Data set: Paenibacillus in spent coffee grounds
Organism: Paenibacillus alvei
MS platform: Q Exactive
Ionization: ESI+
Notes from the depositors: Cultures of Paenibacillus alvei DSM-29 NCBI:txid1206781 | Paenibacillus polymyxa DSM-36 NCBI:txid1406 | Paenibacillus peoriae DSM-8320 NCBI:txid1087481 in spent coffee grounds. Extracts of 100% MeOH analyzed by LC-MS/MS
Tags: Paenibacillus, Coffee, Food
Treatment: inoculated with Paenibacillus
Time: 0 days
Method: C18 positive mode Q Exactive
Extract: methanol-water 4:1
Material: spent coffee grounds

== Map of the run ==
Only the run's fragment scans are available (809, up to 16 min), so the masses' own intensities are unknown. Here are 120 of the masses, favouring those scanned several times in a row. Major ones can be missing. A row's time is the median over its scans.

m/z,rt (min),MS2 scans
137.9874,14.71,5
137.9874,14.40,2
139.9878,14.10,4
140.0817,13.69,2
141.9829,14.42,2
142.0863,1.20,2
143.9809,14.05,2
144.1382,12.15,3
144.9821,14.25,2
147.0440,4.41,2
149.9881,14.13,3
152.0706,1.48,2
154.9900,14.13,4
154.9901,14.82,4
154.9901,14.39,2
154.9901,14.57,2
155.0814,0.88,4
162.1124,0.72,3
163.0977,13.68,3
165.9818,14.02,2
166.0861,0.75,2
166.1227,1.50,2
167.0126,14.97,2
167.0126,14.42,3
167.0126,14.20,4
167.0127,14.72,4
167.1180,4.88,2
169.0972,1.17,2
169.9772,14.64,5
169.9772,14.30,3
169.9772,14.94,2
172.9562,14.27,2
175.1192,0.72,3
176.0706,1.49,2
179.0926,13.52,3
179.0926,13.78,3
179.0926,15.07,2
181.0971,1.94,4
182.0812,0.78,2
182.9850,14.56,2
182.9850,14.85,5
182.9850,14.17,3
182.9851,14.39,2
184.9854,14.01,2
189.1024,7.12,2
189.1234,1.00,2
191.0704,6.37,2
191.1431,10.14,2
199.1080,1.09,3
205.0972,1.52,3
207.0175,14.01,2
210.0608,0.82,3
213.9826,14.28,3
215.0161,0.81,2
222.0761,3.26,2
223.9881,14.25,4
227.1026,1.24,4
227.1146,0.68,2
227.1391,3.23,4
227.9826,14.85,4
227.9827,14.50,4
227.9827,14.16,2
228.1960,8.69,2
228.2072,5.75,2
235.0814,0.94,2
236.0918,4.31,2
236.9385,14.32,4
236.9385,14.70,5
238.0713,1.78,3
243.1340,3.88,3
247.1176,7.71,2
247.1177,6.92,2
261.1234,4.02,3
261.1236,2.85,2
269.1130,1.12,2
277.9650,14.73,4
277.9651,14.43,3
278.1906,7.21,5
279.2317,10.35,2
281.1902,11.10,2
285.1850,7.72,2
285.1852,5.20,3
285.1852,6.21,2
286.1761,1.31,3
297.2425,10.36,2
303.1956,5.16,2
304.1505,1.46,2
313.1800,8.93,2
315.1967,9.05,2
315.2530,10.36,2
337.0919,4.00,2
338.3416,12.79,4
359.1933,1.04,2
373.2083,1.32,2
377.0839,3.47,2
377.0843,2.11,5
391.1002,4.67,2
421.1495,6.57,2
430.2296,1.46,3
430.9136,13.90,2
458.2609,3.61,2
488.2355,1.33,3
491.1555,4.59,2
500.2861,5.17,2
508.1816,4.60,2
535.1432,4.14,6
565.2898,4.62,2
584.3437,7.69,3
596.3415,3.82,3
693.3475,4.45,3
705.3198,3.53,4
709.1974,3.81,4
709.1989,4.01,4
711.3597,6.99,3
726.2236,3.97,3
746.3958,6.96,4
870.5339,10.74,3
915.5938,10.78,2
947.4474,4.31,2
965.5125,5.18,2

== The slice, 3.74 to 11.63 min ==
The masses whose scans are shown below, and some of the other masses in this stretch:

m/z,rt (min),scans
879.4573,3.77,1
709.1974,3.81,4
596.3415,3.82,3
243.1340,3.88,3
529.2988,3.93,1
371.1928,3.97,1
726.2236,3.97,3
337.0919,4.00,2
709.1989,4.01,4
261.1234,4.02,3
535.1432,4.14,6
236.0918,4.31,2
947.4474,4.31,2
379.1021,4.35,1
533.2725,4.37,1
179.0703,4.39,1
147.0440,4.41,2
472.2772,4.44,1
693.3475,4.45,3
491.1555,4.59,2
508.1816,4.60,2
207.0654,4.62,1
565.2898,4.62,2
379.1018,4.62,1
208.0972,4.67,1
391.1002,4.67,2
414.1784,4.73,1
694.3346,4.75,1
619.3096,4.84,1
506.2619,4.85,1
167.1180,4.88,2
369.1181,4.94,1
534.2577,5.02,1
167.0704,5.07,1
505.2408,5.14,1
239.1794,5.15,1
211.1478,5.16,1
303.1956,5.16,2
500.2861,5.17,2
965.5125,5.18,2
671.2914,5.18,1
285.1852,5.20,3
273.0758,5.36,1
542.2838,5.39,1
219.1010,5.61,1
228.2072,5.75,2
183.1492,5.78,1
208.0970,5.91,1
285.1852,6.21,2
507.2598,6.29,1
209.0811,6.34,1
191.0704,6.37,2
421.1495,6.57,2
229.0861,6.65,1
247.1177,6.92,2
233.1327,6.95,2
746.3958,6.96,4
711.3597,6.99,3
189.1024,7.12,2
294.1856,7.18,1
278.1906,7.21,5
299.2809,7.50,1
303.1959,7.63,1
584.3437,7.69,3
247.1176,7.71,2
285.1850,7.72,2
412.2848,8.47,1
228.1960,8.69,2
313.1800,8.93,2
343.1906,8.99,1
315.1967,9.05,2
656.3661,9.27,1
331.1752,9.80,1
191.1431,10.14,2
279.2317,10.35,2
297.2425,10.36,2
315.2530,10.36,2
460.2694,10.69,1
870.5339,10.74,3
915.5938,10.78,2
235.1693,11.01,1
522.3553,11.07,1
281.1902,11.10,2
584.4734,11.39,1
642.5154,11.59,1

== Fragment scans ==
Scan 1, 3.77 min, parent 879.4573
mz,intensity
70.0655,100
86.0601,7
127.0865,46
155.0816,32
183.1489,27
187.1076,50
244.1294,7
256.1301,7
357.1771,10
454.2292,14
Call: Ion formula probably C39H63N10O13+.
Peaks:
  m/z 70.0655 C4H8N+
  m/z 86.0601 C4H8NO+
  m/z 127.0865 C6H11N2O+
  m/z 155.0816 C7H11N2O2+
  m/z 183.1489 C10H19N2O+
  m/z 187.1076 C8H15N2O3+
  m/z 244.1294 C10H18N3O4+

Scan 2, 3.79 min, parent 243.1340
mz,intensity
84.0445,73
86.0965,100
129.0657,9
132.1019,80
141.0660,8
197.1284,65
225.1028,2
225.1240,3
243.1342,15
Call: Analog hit: Pyroglutamylvaline | CC(C)C(NC(=O)C1CCC(=O)N1)C(=O)O | [M+H]+ | delta +14.0157 | +CH2. Likely C11H18N2O4, observed as [M+H]+. Reads as one more CH2 (methylated form or homolog). Treat the relationship as a lead only.
Peaks:
  m/z 84.0445 C4H6NO+
  m/z 86.0965 C5H12N+
  m/z 129.0657 C5H9N2O2+
  m/z 132.1019 C6H14NO2+
  m/z 197.1284 C10H17N2O2+
  m/z 225.1240 C11H17N2O3+
  m/z 243.1342 C11H19N2O4+ (precursor)

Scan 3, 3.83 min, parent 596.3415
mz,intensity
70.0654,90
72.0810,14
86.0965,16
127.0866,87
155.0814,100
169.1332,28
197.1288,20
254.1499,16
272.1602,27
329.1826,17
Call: C27H46N7O8+; most likely C27H45N7O8 as [M+H]+. No structure assigned. Likely class: Polypeptides.
Ranked candidates for C27H45N7O8 [M+H]+:
  0.10 CC(C)CC(NC(=O)C1CCCN1C(=O)CN)C(=O)NCC(=O)N1CCCC1C(=O)NC(C(=O)NCC(=O)O)C(C)C (in silico)
  0.90 not listed
Peaks:
  m/z 70.0654 C4H8N+
  m/z 72.0810 C4H10N+
  m/z 86.0965 C5H12N+
  m/z 127.0866 C6H11N2O+
  m/z 155.0814 C7H11N2O2+
  m/z 169.1332 C9H17N2O+
  m/z 197.1288 C10H17N2O2+
  m/z 254.1499 C12H20N3O3+
  m/z 272.1602 C12H22N3O4+
  m/z 329.1826 C14H25N4O5+

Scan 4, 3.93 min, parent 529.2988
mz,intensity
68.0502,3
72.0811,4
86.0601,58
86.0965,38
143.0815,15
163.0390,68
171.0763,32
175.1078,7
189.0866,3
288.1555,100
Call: Ion formula probably C23H41N6O8+.
Peaks:
  m/z 86.0601 C4H8NO+
  m/z 86.0965 C5H12N+
  m/z 143.0815 C6H11N2O2+
  m/z 163.0390 C9H7O3+
  m/z 171.0763 C7H11N2O3+
  m/z 175.1078 C7H15N2O3+
  m/z 288.1555 C12H22N3O5+

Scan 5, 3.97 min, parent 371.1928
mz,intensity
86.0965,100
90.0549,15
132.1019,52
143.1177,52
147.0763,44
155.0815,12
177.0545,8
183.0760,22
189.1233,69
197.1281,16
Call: Ion formula probably C16H27N4O6+.
Peaks:
  m/z 86.0965 C5H12N+
  m/z 90.0549 C3H8NO2+
  m/z 132.1019 C6H14NO2+
  m/z 143.1177 C7H15N2O+
  m/z 147.0763 C5H11N2O3+
  m/z 155.0815 C7H11N2O2+
  m/z 177.0545 C10H9O3+
  m/z 183.0760 C8H11N2O3+
  m/z 189.1233 C8H17N2O3+
  m/z 197.1281 C10H17N2O2+

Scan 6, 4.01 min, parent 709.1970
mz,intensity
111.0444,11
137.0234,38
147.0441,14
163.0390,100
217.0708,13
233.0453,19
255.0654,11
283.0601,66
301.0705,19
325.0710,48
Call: C32H37O18+; most likely C32H36O18 as [M+H]+. No structure assigned.
Peaks:
  m/z 111.0444 C6H7O2+
  m/z 137.0234 C7H5O3+
  m/z 147.0441 C9H7O2+
  m/z 163.0390 C9H7O3+
  m/z 217.0708 C9H13O6+
  m/z 233.0453 C12H9O5+
  m/z 255.0654 C15H11O4+
  m/z 283.0601 C16H11O5+
  m/z 301.0705 C16H13O6+
  m/z 325.0710 C18H13O6+

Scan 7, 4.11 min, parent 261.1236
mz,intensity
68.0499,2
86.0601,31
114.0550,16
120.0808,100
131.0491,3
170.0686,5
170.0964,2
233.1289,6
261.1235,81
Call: [M+H]+ of C14H16N2O3. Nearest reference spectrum cyclo(Phe-4-Hyp), C1(Cc2ccccc2)NC(=O)C2CC(O)CN2C1=O; the fit is partial, so an isomer is as likely. The spectrum does not separate it from cyclo(-L-Phe-D-6-Hyp) (O=C1C(Cc2ccccc2)NC(=O)C2(O)CCCN12). Class: Organic acids and derivatives / Carboxylic acids and derivatives.
Peaks:
  m/z 114.0550 C5H8NO2+
  m/z 120.0808 C8H10N+
  m/z 131.0491 C9H7O+
  m/z 233.1289 C13H17N2O2+
  m/z 261.1235 C14H17N2O3+ (precursor)

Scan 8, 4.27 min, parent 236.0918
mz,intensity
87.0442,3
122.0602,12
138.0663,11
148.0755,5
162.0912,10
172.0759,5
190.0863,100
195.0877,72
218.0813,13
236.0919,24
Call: Composition C12H14NO4+; not identified further.
Ranked candidates for C12H13NO4 [M+H]+:
  0.14 2-methyl-2-(3-oxo-4H-1,4-benzoxazin-2-yl)propanoic acid, CC(C)(C(=O)O)C1Oc2ccccc2NC1=O
  0.86 not listed
Peaks:
  m/z 122.0602 C7H8NO+
  m/z 148.0755 C9H10NO+
  m/z 162.0912 C10H12NO+
  m/z 172.0759 C11H10NO+
  m/z 190.0863 C11H12NO2+
  m/z 218.0813 C12H12NO3+
  m/z 236.0919 C12H14NO4+ (precursor)

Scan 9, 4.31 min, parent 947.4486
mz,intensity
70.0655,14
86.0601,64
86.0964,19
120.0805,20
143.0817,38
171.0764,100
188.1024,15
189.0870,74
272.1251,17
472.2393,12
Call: Tentatively CC(C)CC(NC(=O)CNC(=O)C1CC(O)CN1C(=O)C(NC(=O)CNC(=O)C1CC(O)CN1C(=O)C(Cc1ccccc1)NC(=O)CN)C(C)O)C(=O)N1CC(O)CC1C(=O)NCC(=O)O or a related isomer (C42H62N10O15, [M+H]+).
Peaks:
  m/z 70.0655 C4H8N+
  m/z 86.0601 C4H8NO+
  m/z 86.0964 C5H12N+
  m/z 120.0805 C8H10N+
  m/z 143.0817 C6H11N2O2+
  m/z 171.0764 C7H11N2O3+
  m/z 188.1024 C7H14N3O3+
  m/z 189.0870 C7H13N2O4+

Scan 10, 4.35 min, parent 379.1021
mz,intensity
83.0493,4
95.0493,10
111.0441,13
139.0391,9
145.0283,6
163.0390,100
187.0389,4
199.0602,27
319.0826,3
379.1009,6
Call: Composition C18H19O9+; not identified further.
Ranked candidates for C18H20O10 [M+H-H2O]+:
  0.23 CC(=O)OC1CC(O)(C(=O)O)CC(OC(=O)C=Cc2ccc(O)c(O)c2)C1O
  0.20 CC(=O)OC1C(O)CC(O)(C(=O)O)CC1OC(=O)C=Cc1ccc(O)c(O)c1
  0.57 not listed
Peaks:
  m/z 95.0493 C6H7O+
  m/z 111.0441 C6H7O2+
  m/z 139.0391 C7H7O3+
  m/z 145.0283 C9H5O2+
  m/z 163.0390 C9H7O3+
  m/z 187.0389 C11H7O3+
  m/z 199.0602 C9H11O5+
  m/z 379.1009 C18H19O9+ (precursor)

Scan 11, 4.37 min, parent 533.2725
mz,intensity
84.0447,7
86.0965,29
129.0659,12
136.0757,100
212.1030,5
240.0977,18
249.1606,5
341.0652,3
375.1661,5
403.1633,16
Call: C25H37N6O7+; most likely C25H36N6O7 as [M+H]+. No structure assigned. Likely class: Polypeptides.
Peaks:
  m/z 84.0447 C4H6NO+
  m/z 86.0965 C5H12N+
  m/z 129.0659 C5H9N2O2+
  m/z 136.0757 C8H10NO+
  m/z 212.1030 C9H14N3O3+
  m/z 240.0977 C10H14N3O4+
  m/z 249.1606 C14H21N2O2+
  m/z 375.1661 C18H23N4O5+

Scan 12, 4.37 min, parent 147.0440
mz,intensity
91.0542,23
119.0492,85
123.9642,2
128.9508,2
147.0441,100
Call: Composition C9H7O2+; not identified further.
Peaks:
  m/z 91.0542 C7H7+
  m/z 119.0492 C8H7O+
  m/z 147.0441 C9H7O2+ (precursor)

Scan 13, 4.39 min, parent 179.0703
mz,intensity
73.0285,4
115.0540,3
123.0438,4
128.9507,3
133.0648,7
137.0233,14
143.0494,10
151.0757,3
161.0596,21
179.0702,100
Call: Composition C10H11O3+; not identified further.
Peaks:
  m/z 73.0285 C3H5O2+
  m/z 115.0540 C9H7+
  m/z 123.0438 C7H7O2+
  m/z 133.0648 C9H9O+
  m/z 137.0233 C7H5O3+
  m/z 143.0494 C10H7O+
  m/z 151.0757 C9H11O2+
  m/z 161.0596 C10H9O2+
  m/z 179.0702 C10H11O3+ (precursor)

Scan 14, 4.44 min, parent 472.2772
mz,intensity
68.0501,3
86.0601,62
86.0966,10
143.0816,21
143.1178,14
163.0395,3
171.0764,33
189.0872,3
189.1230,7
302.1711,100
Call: C21H38N5O7+; most likely C21H37N5O7 as [M+H]+. No structure assigned. Likely class: Carboxylic acids and derivatives.
Peaks:
  m/z 86.0601 C4H8NO+
  m/z 86.0966 C5H12N+
  m/z 143.0816 C6H11N2O2+
  m/z 143.1178 C7H15N2O+
  m/z 171.0764 C7H11N2O3+
  m/z 189.1230 C8H17N2O3+
  m/z 302.1711 C13H24N3O5+

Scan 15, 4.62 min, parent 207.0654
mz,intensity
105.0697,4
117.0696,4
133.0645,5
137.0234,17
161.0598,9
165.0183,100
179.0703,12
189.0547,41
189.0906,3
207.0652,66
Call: Composition C11H11O4+; not identified further.
Peaks:
  m/z 133.0645 C9H9O+
  m/z 137.0234 C7H5O3+
  m/z 161.0598 C10H9O2+
  m/z 165.0183 C8H5O4+
  m/z 179.0703 C10H11O3+
  m/z 189.0547 C11H9O3+
  m/z 207.0652 C11H11O4+ (precursor)

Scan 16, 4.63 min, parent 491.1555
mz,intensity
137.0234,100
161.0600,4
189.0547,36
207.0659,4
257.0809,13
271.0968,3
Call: Ion formula probably C24H27O11+.
Peaks:
  m/z 137.0234 C7H5O3+
  m/z 189.0547 C11H9O3+
  m/z 207.0659 C11H11O4+
  m/z 257.0809 C15H13O4+

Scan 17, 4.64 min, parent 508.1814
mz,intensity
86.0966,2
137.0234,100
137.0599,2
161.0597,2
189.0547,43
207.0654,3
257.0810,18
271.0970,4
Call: Ion formula probably C24H30NO11+. This ion alone may not settle the call.
Peaks:
  m/z 137.0234 C7H5O3+
  m/z 189.0547 C11H9O3+
  m/z 257.0810 C15H13O4+

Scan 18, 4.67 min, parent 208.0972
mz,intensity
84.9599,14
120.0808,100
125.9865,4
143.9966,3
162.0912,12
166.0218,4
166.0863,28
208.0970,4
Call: [M+H]+ of N-acetylphenylalanine (C11H13NO3); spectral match. CC(=O)NC(Cc1ccccc1)C(=O)O.
Peaks:
  m/z 120.0808 C8H10N+ phenylalanine immonium
  m/z 162.0912 C10H12NO+
  m/z 166.0863 C9H12NO2+
  m/z 208.0970 C11H14NO3+ (precursor)

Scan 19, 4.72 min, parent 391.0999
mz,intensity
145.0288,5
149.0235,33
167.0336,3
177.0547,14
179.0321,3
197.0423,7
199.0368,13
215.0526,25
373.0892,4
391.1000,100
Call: Tentative: 3-O-Feruloylquinic acid (C17H20O9, [M+Na]+), COc1cc(C=CC(=O)OC2CC(O)(C(=O)O)CC(O)C2O)ccc1O, or a close isomer.
Peaks:
  m/z 145.0288 C9H5O2+
  m/z 149.0235 C8H5O3+
  m/z 177.0547 C10H9O3+
  m/z 179.0321 C7H8NaO4+
  m/z 197.0423 C7H10NaO5+
  m/z 199.0368 C10H8NaO3+
  m/z 215.0526 C7H12NaO6+
  m/z 373.0892 C17H18NaO8+
  m/z 391.1000 C17H20NaO9+ (precursor)

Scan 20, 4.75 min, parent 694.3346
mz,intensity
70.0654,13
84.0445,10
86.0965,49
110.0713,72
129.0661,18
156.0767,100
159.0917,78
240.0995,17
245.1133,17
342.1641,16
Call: Fragments with one fitting formula: 159.0917 C10H11N2+, 156.0767 C6H10N3O2+, 129.0661 C5H9N2O2+, 110.0713 C5H8N3+, 86.0965 C5H12N+, 84.0445 C4H6NO+, 70.0654 C4H8N+.

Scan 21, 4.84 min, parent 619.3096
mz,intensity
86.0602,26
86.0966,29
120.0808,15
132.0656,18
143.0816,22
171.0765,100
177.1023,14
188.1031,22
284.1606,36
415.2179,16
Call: C29H43N6O9+; most likely C29H42N6O9 as [M+H]+. No structure assigned.
Ranked candidates for C29H42N6O9 [M+H]+:
  0.12 CC(C)CC(NC(=O)CNC(=O)C1CC(O)CN1C(=O)C(Cc1ccccc1)NC(=O)CN)C(=O)N1CC(O)CC1C(=O)O (in silico)
  0.03 CCC(C)C(NC(=O)CNC(=O)C1CC(O)CN1C(=O)C(Cc1ccccc1)NC(=O)CN)C(=O)N1CC(O)CC1C(=O)O (in silico)
  0.85 not listed
Peaks:
  m/z 86.0602 C4H8NO+
  m/z 86.0966 C5H12N+
  m/z 120.0808 C8H10N+
  m/z 132.0656 C5H10NO3+
  m/z 143.0816 C6H11N2O2+
  m/z 171.0765 C7H11N2O3+
  m/z 177.1023 C10H13N2O+
  m/z 188.1031 C7H14N3O3+
  m/z 284.1606 C13H22N3O4+
  m/z 415.2179 C18H31N4O7+

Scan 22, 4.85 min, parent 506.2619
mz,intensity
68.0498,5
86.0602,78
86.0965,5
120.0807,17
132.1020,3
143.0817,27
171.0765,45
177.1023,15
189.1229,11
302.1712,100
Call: C24H36N5O7+; most likely C24H35N5O7 as [M+H]+. No structure assigned.
Peaks:
  m/z 68.0498 C4H6N+
  m/z 86.0602 C4H8NO+
  m/z 86.0965 C5H12N+
  m/z 120.0807 C8H10N+
  m/z 143.0817 C6H11N2O2+
  m/z 171.0765 C7H11N2O3+
  m/z 177.1023 C10H13N2O+
  m/z 189.1229 C8H17N2O3+
  m/z 302.1712 C13H24N3O5+

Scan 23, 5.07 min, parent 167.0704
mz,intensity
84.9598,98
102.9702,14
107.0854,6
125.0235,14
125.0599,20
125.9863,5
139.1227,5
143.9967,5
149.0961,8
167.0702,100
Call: C9H11O3+; most likely C9H10O3 as [M+H]+. No structure assigned.

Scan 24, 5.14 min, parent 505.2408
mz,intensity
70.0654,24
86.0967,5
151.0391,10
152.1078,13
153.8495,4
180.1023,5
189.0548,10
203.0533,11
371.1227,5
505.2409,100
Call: Fragments with one fitting formula: 86.0967 C5H12N+, 70.0654 C4H8N+.

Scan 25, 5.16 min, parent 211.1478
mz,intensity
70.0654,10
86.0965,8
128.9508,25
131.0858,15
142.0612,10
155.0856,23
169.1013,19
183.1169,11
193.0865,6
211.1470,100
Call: Mass differences fit C2H4 to 183.1169, C3H6 to 169.1013, C4H8 to 155.0856. Fragments with one fitting formula: 169.1013 C13H13+, 155.0856 C12H11+, 131.0858 C10H11+.

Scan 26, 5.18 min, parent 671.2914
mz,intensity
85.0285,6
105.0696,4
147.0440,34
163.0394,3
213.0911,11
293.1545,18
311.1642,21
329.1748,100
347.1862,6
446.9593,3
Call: C32H47O15+; most likely C32H46O15 as [M+H]+. No structure assigned.
Peaks:
  m/z 85.0285 C4H5O2+
  m/z 105.0696 C8H9+
  m/z 147.0440 C9H7O2+
  m/z 213.0911 C14H13O2+
  m/z 293.1545 C20H21O2+
  m/z 311.1642 C20H23O3+
  m/z 329.1748 C20H25O4+
  m/z 347.1862 C20H27O5+

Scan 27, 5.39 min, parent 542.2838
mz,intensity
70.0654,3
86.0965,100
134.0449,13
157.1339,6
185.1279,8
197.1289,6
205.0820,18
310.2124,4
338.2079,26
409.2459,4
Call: Fragments with one fitting formula: 157.1339 C8H17N2O+, 86.0965 C5H12N+. Tentative formulas, best first: C27H41N3NaO7+, score 0.45.

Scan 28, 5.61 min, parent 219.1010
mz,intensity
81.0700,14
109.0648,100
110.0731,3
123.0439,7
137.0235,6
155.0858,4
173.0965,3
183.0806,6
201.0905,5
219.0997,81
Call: Tentative formulas, best first: C13H15O3+, score 0.89. Assuming C13H15O3+: fragment formulas: 201.0905 C13H13O2+, 183.0806 C13H11O+, 137.0235 C7H5O3+, 123.0439 C7H7O2+, 109.0648 C7H9O+, 81.0700 C6H9+.

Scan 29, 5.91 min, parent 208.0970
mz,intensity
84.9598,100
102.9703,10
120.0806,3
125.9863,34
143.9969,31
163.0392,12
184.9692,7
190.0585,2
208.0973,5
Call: Likely calcium adduct ion: CaC5H18N3O3+.

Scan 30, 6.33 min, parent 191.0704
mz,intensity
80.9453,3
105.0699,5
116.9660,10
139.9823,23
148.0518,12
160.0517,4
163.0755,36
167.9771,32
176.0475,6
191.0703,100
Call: C11H12O4, seen as [M+H-H2O]+; assigned to 3,4-Dimethoxycinnamic acid, COc1ccc(C=CC(=O)O)cc1OC.

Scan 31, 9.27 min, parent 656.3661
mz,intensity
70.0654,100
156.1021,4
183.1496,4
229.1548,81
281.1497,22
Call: Ion formula probably C34H50N5O8+.
Peaks:
  m/z 70.0654 C4H8N+
  m/z 229.1548 C11H21N2O3+
  m/z 281.1497 C14H21N2O4+

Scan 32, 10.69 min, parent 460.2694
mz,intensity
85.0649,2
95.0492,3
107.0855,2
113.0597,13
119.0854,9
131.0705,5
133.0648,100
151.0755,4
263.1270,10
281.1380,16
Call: Ion formula probably C26H38NO6+.
Peaks:
  m/z 113.0597 C6H9O2+
  m/z 119.0854 C9H11+
  m/z 131.0705 C6H11O3+
  m/z 133.0648 C9H9O+
  m/z 263.1270 C15H19O4+
  m/z 281.1380 C15H21O5+

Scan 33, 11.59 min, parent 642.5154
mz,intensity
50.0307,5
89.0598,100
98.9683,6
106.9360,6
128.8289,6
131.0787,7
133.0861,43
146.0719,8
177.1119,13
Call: C33H72NO10+; most likely C33H68O10 as [M+NH4]+. No structure assigned.
Ranked candidates for C33H68O10 [M+NH4]+:
  0.46 CCCCCCCCCCCCCCCOCCOCCOCCOCCOCCOCCOCCOCCOCCO
  0.03 CCCCCCCCCCCCCC(C)OCCOCCOCCOCCOCCOCCOCCOCCOCCO (in silico)
  0.51 not listed
Peaks:
  m/z 89.0598 C4H9O2+
  m/z 133.0861 C6H13O3+
  m/z 177.1119 C8H17O4+

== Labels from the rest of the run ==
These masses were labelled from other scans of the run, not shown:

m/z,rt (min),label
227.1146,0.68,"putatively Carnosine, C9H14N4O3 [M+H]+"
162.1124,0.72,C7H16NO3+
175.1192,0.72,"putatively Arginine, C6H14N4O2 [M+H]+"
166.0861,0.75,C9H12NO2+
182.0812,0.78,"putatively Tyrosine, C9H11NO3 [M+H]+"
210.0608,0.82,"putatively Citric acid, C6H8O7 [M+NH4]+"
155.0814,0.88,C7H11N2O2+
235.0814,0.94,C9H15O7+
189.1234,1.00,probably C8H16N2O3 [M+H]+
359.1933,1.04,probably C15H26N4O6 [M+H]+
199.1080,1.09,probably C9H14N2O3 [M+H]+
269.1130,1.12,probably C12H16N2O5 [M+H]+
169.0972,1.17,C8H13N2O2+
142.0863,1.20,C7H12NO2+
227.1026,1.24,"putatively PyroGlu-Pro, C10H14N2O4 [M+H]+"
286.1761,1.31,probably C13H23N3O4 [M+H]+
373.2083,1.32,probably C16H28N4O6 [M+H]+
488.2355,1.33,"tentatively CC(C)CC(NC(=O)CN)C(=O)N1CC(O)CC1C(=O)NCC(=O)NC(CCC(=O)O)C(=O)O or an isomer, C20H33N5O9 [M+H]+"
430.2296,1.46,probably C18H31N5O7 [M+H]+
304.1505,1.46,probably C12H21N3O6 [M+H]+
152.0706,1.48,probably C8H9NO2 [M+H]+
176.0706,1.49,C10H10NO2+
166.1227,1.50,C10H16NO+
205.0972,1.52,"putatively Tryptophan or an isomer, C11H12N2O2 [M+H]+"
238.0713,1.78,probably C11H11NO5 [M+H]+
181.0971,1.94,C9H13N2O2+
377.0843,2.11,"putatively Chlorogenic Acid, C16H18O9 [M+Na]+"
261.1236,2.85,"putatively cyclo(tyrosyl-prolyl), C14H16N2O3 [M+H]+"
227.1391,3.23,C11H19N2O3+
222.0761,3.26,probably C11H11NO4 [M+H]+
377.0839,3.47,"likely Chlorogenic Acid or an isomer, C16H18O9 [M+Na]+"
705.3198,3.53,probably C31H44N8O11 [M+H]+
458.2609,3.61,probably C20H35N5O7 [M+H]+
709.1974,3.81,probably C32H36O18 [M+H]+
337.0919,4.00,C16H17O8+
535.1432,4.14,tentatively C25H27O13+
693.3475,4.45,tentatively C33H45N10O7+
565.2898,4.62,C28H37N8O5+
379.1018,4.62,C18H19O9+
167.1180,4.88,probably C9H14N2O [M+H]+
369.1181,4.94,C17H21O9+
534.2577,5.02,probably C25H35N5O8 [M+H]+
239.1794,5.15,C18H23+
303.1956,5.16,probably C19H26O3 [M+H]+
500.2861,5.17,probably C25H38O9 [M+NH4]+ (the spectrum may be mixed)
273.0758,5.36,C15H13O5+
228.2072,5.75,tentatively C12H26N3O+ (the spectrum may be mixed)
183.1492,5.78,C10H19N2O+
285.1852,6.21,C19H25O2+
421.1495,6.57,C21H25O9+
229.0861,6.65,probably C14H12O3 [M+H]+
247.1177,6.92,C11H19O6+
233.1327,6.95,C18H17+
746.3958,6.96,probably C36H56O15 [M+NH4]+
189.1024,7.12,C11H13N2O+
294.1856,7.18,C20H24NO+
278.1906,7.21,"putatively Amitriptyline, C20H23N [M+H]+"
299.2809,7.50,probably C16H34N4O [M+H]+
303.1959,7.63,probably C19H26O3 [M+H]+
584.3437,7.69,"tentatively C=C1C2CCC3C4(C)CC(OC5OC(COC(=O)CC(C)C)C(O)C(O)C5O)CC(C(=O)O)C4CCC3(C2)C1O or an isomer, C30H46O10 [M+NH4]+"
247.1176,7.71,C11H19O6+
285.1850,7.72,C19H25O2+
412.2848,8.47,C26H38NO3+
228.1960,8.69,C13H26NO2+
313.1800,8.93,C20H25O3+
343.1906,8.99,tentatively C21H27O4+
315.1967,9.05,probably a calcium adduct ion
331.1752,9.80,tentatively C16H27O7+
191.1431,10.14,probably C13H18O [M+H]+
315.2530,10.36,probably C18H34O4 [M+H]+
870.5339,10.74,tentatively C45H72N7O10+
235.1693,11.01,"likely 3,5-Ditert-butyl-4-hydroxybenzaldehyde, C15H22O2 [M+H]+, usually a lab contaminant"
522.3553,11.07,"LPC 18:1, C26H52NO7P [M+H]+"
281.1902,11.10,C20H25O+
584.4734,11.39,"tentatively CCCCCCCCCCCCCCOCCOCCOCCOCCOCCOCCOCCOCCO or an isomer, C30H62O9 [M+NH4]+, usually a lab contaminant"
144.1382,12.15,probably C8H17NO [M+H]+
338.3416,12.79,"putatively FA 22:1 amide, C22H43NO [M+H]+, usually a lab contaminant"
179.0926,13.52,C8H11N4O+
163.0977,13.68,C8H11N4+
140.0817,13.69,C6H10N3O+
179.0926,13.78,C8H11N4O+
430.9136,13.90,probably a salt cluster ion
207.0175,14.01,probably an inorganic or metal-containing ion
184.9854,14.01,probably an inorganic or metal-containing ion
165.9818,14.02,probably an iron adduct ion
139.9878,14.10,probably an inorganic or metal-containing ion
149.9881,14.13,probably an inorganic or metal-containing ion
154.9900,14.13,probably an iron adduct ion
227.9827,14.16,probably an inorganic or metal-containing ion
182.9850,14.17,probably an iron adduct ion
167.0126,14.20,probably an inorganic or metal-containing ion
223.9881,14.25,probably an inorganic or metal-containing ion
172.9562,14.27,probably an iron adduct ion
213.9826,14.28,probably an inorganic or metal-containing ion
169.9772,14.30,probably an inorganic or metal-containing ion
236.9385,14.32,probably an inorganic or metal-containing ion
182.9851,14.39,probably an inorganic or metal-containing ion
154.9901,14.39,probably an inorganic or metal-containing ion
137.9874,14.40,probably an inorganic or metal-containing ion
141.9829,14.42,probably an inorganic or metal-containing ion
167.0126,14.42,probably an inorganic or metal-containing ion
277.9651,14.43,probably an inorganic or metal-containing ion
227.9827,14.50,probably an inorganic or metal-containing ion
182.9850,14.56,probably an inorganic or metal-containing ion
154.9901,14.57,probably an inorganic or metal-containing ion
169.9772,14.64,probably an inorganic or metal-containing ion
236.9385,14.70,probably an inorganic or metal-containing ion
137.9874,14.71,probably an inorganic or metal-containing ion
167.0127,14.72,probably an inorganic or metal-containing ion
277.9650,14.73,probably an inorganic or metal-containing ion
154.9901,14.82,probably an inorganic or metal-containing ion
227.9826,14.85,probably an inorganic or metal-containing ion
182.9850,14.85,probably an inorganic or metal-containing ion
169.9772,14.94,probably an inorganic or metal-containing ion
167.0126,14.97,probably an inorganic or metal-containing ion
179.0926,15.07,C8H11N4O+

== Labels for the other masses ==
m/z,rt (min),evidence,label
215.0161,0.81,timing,probably [M+Na]+ of the molecule that gives 210.0608 (putatively Citric acid)
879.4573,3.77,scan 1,tentatively C39H63N10O13+
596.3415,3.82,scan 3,probably C27H45N7O8 [M+H]+
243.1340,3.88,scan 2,probably C11H18N2O4 [M+H]+
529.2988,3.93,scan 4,tentatively C23H41N6O8+
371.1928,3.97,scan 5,tentatively C16H27N4O6+
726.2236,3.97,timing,probably [M+NH4]+ of the molecule that gives 709.1989 (C32H36O18)
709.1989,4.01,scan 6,probably C32H36O18 [M+H]+
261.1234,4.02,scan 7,"tentatively cyclo(Phe-4-Hyp) or an isomer, C14H16N2O3 [M+H]+"
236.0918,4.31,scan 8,C12H14NO4+
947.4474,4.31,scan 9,"tentatively CC(C)CC(NC(=O)CNC(=O)C1CC(O)CN1C(=O)C(NC(=O)CNC(=O)C1CC(O)CN1C(=O)C(Cc1ccccc1)NC(=O)CN)C(C)O)C(=O)N1CC(O)CC1C(=O)NCC(=O)O or an isomer, C42H62N10O15 [M+H]+"
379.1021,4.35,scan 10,C18H19O9+
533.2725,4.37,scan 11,probably C25H36N6O7 [M+H]+
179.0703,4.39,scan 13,C10H11O3+
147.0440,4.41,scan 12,C9H7O2+
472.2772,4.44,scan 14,probably C21H37N5O7 [M+H]+
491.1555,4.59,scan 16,tentatively C24H27O11+
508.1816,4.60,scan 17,tentatively C24H30NO11+
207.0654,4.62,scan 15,C11H11O4+
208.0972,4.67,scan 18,"putatively N-acetylphenylalanine, C11H13NO3 [M+H]+"
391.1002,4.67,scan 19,"tentatively 3-O-Feruloylquinic acid or an isomer, C17H20O9 [M+Na]+"
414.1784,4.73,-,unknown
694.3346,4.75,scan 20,unknown
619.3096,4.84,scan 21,probably C29H42N6O9 [M+H]+
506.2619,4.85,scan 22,probably C24H35N5O7 [M+H]+
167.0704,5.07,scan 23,probably C9H10O3 [M+H]+
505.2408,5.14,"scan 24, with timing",probably [M+Na]+ of the molecule that gives 500.2861 (C25H38O9)
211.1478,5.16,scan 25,unknown
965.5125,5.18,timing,probably [2M+H]+ of the molecule that gives 500.2861 (C25H38O9)
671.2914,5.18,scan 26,probably C32H46O15 [M+H]+
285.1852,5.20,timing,probably [M+H-H2O]+ of the molecule that gives 303.1956 (C19H26O3)
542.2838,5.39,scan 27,unknown
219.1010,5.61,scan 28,unknown
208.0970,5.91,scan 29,probably a calcium adduct ion
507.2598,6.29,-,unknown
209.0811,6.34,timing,"probably [M+H]+ of the molecule that gives 191.0704 (likely 3,4-Dimethoxycinnamic acid)"
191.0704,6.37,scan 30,"likely 3,4-Dimethoxycinnamic acid, C11H12O4 [M+H-H2O]+"
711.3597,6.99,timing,probably [M+H-H2O]+ of the molecule that gives 746.3958 (C36H56O15)
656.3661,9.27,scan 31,tentatively C34H50N5O8+
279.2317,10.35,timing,probably [M+H-2H2O]+ of the molecule that gives 315.2530 (C18H34O4)
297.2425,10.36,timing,probably [M+H-H2O]+ of the molecule that gives 315.2530 (C18H34O4)
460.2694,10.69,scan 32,tentatively C26H38NO6+
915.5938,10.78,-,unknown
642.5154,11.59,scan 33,"probably C33H68O10 [M+NH4]+, in a PEG-type series, so probably a contaminant"
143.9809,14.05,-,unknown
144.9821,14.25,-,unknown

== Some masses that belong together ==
- At 0.82 min, 2 masses probably come from one molecule, putatively Citric acid (C6H8O7): 210.0608 [M+NH4]+ and 215.0161 [M+Na]+.
- At 4.01 min, 2 masses probably come from one molecule, C32H36O18: 709.1989 [M+H]+ and 726.2236 [M+NH4]+.
- At 5.16 min, 2 masses probably come from one molecule, C19H26O3: 303.1956 [M+H]+ and 285.1852 [M+H-H2O]+.
- At 5.17 min, 3 masses probably come from one molecule, C25H38O9: 500.2861 [M+NH4]+, 505.2408 [M+Na]+ and 965.5125 [2M+H]+.
- At 6.37 min, 2 masses probably come from one molecule, likely 3,4-Dimethoxycinnamic acid (C11H12O4): 191.0704 [M+H-H2O]+ and 209.0811 [M+H]+.
- At 6.96 min, 2 masses probably come from one molecule, C36H56O15: 746.3958 [M+NH4]+ and 711.3597 [M+H-H2O]+.
- At 10.36 min, 3 masses probably come from one molecule, C18H34O4: 315.2530 [M+H]+, 297.2425 [M+H-H2O]+ and 279.2317 [M+H-2H2O]+.